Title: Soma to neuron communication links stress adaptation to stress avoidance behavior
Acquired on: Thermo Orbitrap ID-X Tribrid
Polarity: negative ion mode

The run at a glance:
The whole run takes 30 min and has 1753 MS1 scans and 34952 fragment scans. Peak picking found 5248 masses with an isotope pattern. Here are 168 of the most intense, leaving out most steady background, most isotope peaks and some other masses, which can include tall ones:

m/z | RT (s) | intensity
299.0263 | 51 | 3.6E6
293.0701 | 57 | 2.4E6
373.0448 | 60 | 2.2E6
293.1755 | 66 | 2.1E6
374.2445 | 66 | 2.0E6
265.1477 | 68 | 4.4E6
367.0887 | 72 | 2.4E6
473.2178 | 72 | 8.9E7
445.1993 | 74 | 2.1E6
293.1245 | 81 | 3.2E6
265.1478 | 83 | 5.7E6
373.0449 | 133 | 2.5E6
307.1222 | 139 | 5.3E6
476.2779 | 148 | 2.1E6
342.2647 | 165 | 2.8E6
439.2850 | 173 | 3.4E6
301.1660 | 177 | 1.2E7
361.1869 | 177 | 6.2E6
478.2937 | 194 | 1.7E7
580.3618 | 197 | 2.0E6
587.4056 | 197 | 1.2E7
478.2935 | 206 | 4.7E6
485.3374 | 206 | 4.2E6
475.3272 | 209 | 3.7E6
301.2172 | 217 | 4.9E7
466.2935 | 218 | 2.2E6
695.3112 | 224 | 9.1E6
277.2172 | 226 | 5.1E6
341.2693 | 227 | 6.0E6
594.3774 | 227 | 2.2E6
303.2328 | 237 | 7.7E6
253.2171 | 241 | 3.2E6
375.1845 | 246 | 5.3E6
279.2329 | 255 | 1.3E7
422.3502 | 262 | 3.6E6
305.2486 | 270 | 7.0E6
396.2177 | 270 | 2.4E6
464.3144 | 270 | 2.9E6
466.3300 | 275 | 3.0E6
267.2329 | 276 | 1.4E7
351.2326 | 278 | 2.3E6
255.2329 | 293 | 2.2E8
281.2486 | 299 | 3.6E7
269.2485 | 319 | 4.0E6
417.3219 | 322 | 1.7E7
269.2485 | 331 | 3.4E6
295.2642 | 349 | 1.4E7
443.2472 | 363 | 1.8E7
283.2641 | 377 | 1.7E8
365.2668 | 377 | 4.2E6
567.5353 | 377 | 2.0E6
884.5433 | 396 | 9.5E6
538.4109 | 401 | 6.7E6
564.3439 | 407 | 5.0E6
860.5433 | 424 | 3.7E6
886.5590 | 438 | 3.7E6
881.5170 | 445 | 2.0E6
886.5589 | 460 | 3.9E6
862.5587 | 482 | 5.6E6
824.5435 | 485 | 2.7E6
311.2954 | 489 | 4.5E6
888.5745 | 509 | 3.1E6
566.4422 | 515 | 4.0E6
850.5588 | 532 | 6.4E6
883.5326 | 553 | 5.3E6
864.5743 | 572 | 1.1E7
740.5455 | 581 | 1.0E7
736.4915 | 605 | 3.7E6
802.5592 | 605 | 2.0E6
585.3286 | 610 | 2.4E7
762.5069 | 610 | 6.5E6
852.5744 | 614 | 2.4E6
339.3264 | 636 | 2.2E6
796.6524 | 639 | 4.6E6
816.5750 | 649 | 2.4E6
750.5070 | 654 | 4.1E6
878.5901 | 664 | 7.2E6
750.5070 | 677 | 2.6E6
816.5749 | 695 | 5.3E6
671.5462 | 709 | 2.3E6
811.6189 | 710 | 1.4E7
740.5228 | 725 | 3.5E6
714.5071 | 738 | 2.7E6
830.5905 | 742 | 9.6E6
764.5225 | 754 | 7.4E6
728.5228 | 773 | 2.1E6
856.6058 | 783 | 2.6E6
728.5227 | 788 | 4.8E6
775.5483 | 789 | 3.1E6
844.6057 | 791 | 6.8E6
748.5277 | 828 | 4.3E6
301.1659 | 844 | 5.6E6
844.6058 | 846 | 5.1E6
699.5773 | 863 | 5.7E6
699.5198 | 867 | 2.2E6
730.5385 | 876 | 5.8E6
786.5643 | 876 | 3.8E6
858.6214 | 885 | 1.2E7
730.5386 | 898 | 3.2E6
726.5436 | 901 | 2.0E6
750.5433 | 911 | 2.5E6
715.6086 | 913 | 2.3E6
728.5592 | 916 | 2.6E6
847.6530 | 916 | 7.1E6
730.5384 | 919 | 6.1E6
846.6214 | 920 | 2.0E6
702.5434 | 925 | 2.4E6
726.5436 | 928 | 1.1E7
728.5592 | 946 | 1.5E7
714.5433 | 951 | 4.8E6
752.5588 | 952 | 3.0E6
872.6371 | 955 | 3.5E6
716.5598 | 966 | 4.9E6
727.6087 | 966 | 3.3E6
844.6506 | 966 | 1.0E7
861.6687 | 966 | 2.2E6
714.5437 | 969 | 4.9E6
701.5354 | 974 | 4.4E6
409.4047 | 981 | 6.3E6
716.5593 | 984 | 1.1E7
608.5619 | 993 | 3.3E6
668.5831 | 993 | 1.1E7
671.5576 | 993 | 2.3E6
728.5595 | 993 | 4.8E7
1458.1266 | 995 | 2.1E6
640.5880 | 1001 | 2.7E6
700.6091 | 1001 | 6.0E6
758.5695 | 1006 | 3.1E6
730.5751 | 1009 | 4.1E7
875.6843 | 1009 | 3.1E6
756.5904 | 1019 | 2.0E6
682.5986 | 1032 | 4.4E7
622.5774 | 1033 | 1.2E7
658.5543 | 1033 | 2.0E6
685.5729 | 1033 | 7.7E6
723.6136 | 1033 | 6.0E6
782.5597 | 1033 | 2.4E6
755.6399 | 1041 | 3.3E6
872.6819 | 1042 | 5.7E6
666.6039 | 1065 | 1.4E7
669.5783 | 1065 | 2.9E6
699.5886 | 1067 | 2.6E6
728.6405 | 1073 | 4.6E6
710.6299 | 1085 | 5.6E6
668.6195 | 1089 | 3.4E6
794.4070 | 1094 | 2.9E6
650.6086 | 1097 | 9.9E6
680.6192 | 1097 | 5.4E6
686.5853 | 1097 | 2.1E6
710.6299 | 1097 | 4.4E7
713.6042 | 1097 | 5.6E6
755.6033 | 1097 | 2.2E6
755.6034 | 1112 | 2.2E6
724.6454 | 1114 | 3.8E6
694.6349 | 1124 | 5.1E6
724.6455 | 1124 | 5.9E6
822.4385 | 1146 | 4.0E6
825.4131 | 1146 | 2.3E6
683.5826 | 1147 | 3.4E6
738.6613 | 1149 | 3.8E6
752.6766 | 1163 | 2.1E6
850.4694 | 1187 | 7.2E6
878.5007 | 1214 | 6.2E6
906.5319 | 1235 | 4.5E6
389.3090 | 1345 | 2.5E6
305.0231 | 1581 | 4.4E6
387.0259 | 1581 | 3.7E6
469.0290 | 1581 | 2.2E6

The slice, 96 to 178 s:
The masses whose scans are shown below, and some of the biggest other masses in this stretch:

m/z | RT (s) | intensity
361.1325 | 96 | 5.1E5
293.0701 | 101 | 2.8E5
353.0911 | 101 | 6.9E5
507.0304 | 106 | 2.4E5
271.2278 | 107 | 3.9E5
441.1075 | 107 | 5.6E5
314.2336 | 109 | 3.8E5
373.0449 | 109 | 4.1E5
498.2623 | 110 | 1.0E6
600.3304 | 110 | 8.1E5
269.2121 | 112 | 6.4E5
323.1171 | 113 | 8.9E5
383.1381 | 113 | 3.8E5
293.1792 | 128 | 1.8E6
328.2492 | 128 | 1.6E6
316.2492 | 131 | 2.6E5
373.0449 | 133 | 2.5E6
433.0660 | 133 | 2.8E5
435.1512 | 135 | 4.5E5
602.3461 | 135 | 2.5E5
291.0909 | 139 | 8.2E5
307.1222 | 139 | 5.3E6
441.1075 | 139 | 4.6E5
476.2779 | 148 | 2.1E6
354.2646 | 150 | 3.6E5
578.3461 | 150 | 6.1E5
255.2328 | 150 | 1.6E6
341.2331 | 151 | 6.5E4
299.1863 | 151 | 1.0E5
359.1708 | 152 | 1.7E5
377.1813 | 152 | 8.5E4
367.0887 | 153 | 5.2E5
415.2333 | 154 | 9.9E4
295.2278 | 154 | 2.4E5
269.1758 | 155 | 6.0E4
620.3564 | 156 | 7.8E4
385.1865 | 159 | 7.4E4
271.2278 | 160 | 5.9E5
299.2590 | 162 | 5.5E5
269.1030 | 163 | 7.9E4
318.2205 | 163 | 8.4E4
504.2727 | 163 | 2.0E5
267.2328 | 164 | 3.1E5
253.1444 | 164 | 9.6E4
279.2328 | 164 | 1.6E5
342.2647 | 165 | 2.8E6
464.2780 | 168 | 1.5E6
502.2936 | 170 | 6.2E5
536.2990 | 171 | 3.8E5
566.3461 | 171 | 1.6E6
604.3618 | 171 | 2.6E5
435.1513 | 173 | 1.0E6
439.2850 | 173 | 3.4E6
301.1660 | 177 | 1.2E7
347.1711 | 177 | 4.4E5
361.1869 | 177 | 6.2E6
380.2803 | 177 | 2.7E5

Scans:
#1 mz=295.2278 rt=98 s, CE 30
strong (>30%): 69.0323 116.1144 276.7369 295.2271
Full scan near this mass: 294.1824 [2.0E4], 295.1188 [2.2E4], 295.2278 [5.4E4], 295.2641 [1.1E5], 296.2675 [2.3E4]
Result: Ion formula C18H31O3-; adduct and structure open. A better scan would help confirm this. The spectrum may be mixed.

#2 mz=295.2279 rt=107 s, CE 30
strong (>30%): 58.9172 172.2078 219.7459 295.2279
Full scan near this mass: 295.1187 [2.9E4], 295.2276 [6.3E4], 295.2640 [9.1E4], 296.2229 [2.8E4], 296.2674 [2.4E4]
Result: Ion formula C18H31O3-; adduct and structure open. A better scan would help confirm this. The spectrum may be mixed.

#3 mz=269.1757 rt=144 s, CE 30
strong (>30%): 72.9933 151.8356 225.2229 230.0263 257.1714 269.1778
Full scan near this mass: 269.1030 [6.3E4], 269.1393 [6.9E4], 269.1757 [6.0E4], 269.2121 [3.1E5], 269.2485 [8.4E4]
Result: Tentative composition C15H25O4-. A better scan would help confirm this. The spectrum may be mixed.

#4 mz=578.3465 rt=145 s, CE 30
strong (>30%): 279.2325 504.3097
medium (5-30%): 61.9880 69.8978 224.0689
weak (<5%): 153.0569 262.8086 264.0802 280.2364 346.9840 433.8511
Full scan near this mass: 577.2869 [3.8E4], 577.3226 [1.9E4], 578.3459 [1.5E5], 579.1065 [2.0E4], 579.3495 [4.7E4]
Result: Probably LPC 18:2, C26H50NO7P, as [M+CH3COO]-.
Fragment ions: 504.3097 C25H47NO7P- (C3H6O2 lost) | 279.2325 C18H31O2- | 264.0802 C13H15NO3P- | 224.0689 C7H15NO5P-

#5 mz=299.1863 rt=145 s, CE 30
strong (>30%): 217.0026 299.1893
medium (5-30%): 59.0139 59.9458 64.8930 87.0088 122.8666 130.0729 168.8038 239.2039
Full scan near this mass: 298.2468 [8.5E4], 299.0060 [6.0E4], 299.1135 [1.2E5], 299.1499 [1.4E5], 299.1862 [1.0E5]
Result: Tentative composition C16H27O5-. A better scan would help confirm this. The spectrum may be mixed.

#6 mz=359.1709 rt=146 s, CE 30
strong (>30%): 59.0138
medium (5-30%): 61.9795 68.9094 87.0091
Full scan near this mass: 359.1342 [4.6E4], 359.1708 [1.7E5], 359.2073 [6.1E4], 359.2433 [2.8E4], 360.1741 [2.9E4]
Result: Tentative composition C17H27O8-.
Fragment ions: 87.0091 C3H3O3- | 59.0138 C2H3O2-

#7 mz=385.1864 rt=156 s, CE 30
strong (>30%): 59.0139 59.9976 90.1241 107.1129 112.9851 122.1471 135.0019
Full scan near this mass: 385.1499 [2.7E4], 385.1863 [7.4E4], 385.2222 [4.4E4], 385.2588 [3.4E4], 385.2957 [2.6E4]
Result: Tentative composition C19H29O8-. A better scan would help confirm this. Some main peaks are unassigned, so the spectrum may be mixed. The spectrum may be mixed.

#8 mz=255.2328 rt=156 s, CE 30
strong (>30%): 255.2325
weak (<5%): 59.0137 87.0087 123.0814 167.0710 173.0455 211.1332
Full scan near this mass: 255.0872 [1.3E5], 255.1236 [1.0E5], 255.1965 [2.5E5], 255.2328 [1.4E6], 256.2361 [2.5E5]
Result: Ion C16H31O2-, likely [M-H]- of C16H32O2; structure open.

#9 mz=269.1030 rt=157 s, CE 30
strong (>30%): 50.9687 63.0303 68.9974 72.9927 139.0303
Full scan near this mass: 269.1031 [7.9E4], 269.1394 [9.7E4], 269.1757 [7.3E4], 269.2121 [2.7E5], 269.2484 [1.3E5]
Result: Tentative composition C13H17O6-. A better scan would help confirm this. The spectrum may be mixed.

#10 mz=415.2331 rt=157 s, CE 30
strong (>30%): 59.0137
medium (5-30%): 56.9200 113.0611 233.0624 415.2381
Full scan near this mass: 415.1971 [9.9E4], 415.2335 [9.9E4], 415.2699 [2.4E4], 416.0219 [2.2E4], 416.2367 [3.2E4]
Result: Tentative composition C21H35O8-. The spectrum may be mixed.
Fragment ions: 415.2381 C21H35O8- precursor | 113.0611 C6H9O2- | 59.0137 C2H3O2-

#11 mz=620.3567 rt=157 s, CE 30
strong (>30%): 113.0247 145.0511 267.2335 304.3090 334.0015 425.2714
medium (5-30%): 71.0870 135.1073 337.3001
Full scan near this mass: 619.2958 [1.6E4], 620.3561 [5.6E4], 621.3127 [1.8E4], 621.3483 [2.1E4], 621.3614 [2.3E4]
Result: Tentative composition C30H55NO10P-. Another ion of the same compound would help confirm this.
Fragment ions: 267.2335 C17H31O2- | 145.0511 C6H9O4- | 113.0247 C5H5O3- | 71.0870 C5H11-

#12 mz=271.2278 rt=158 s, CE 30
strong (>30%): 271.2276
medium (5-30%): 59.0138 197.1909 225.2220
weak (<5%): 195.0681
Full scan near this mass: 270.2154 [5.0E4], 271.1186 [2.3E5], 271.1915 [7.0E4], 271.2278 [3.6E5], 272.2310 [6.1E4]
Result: Ion formula C16H31O3-; adduct and structure open. Likely class: Fatty Acyls.
Fragment ions: 271.2276 C16H31O3- precursor | 225.2220 C15H29O- (CH2O2 lost) | 197.1909 C13H25O- (C3H6O2 lost) | 59.0138 C2H3O2-

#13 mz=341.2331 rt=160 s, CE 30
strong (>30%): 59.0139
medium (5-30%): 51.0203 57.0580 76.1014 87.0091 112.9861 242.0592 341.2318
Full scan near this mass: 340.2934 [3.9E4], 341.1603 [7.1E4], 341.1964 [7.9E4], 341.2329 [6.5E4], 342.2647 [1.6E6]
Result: Ion formula C19H33O5-; adduct and structure open. A better scan would help confirm this. The spectrum may be mixed.
Fragment ions: 341.2318 C19H33O5- precursor | 87.0091 C3H3O3- | 59.0139 C2H3O2-

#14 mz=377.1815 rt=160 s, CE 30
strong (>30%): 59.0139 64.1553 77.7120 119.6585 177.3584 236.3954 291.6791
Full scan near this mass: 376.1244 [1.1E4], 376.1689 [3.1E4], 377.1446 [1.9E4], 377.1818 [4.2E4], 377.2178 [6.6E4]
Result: Tentative composition C17H29O9-. A better scan would help confirm this. Some main peaks are unassigned, so the spectrum may be mixed. The spectrum may be mixed.

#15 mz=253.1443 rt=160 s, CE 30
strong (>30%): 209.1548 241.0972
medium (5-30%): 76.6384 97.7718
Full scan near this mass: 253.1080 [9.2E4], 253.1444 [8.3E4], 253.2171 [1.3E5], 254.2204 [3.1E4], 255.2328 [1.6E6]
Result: Ion C14H21O4-, likely [M-H]- of C14H22O4; structure open. A better scan would help confirm this. The spectrum may be mixed.
Fragment ions: 209.1548 C13H21O2- (CO2 lost)
Ranked candidates for C14H22O4 [M-H]-: C=C1C(=O)OC(CCCCCCCC)C1C(=O)O (23%) | 4-methyl-2-octyl-5-oxo-2H-furan-3-carboxylic acid, CCCCCCCCC1OC(=O)C(C)=C1C(=O)O (5%) | not listed (72%)

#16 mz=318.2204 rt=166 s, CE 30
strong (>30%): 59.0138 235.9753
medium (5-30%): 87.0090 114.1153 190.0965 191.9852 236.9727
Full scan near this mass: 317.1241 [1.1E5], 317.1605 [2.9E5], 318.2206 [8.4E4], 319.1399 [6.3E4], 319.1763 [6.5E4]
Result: Unassigned. The spectrum may be mixed.

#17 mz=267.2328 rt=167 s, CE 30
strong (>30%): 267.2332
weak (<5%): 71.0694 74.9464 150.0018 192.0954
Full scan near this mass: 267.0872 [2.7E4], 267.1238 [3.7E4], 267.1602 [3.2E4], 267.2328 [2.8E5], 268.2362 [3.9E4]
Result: Ion formula C17H31O2-; adduct and structure open. A better scan would help confirm this.

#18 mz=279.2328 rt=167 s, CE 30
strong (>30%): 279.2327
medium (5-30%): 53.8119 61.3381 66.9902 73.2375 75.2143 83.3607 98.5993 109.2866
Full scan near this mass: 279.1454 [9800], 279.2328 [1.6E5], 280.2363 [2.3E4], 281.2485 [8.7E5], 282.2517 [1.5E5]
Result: Tentative composition C18H31O2-. May be an in-source fragment.

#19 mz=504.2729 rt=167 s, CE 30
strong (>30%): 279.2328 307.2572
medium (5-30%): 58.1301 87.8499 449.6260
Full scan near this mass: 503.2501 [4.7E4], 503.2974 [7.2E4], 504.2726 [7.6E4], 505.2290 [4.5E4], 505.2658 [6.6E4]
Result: Tentative composition C24H43NO8P-. A better scan would help confirm this.

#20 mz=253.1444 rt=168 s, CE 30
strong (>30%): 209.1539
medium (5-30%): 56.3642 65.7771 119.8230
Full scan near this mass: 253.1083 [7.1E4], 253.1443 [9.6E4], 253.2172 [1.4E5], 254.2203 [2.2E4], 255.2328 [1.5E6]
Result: [M-H]- of C14H22O4; a weak lead is C=C1C(=O)OC(CCCCCCCC)C1C(=O)O or something close to it. A better scan would help confirm this. The spectrum may be mixed.
Fragment ions: 209.1539 C13H21O2- (CO2 lost)
Ranked candidates for C14H22O4 [M-H]-: C=C1C(=O)OC(CCCCCCCC)C1C(=O)O (37%) | not listed (63%)

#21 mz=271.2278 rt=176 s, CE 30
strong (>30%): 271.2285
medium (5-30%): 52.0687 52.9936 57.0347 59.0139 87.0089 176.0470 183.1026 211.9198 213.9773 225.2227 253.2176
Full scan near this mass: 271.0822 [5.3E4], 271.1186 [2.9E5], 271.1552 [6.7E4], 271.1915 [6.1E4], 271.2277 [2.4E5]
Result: Ion formula C16H31O3-; adduct and structure open.
Fragment ions: 271.2285 C16H31O3- precursor | 253.2176 C16H29O2- (H2O lost) | 225.2227 C15H29O- (CH2O2 lost) | 87.0089 C3H3O3- | 59.0139 C2H3O2- | 57.0347 C3H5O-

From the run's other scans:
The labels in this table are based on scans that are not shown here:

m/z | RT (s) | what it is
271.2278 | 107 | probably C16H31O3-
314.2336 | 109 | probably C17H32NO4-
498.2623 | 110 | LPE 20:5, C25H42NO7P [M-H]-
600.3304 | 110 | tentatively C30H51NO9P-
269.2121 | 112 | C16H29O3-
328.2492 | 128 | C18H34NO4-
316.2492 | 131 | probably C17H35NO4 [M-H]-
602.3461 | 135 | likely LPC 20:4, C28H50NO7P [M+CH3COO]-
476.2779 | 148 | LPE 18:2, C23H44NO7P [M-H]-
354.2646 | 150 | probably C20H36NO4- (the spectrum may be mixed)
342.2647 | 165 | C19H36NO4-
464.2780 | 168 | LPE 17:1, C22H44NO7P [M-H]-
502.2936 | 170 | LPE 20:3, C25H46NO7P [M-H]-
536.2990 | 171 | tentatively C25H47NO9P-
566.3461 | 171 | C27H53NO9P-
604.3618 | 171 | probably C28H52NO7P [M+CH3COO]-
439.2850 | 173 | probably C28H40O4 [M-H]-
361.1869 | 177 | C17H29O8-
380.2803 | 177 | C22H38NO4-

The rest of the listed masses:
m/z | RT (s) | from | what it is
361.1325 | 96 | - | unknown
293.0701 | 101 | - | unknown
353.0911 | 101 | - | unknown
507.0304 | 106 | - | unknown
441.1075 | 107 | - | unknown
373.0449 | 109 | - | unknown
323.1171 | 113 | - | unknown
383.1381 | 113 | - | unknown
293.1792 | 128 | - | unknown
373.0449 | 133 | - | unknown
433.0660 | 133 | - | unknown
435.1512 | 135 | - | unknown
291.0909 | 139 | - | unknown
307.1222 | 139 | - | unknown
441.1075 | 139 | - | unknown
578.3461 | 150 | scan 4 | likely LPC 18:2, C26H50NO7P [M+CH3COO]-
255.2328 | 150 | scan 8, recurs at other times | probably C16H32O2 [M-H]- (perhaps background, or a peak's tail)
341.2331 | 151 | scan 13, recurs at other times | probably C19H33O5- (the spectrum may be mixed) (perhaps background, or a peak's tail)
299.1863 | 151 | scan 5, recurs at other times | tentatively C16H27O5- (the spectrum may be mixed) (perhaps background, or a peak's tail)
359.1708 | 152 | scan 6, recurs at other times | tentatively C17H27O8- (perhaps background, or a peak's tail)
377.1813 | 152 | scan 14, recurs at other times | tentatively C17H29O9- (the spectrum may be mixed) (perhaps background, or a peak's tail)
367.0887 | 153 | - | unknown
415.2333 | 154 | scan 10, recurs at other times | tentatively C21H35O8- (the spectrum may be mixed) (perhaps background, or a peak's tail)
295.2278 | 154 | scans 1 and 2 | probably C18H31O3- (the spectrum may be mixed)
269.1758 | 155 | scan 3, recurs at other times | tentatively C15H25O4- (the spectrum may be mixed) (perhaps background, or a peak's tail)
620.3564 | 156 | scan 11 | tentatively C30H55NO10P-
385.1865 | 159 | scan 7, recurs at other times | tentatively C19H29O8- (the spectrum may be mixed) (perhaps background, or a peak's tail)
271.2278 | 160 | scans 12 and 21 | C16H31O3-
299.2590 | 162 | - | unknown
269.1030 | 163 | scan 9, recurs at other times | tentatively C13H17O6- (the spectrum may be mixed) (perhaps background, or a peak's tail)
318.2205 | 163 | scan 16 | unknown
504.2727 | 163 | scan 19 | tentatively C24H43NO8P-
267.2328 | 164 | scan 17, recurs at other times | probably C17H31O2- (perhaps background, or a peak's tail)
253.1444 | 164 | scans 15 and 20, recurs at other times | tentatively C=C1C(=O)OC(CCCCCCCC)C1C(=O)O or an isomer, C14H22O4 [M-H]- (the spectrum may be mixed) (perhaps background, or a peak's tail)
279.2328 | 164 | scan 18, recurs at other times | tentatively C18H31O2- (perhaps background, or a peak's tail)
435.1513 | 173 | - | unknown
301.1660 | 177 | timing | probably [M-H]- of the molecule that gives 361.1869 (C15H26O6)
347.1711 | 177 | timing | probably [M+HCOO]- of the molecule that gives 361.1869 (C15H26O6)

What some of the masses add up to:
- At 177 s, 3 masses probably come from one molecule, C15H26O6: 361.1869 [M+CH3COO]-, 301.1660 [M-H]- and 347.1711 [M+HCOO]-.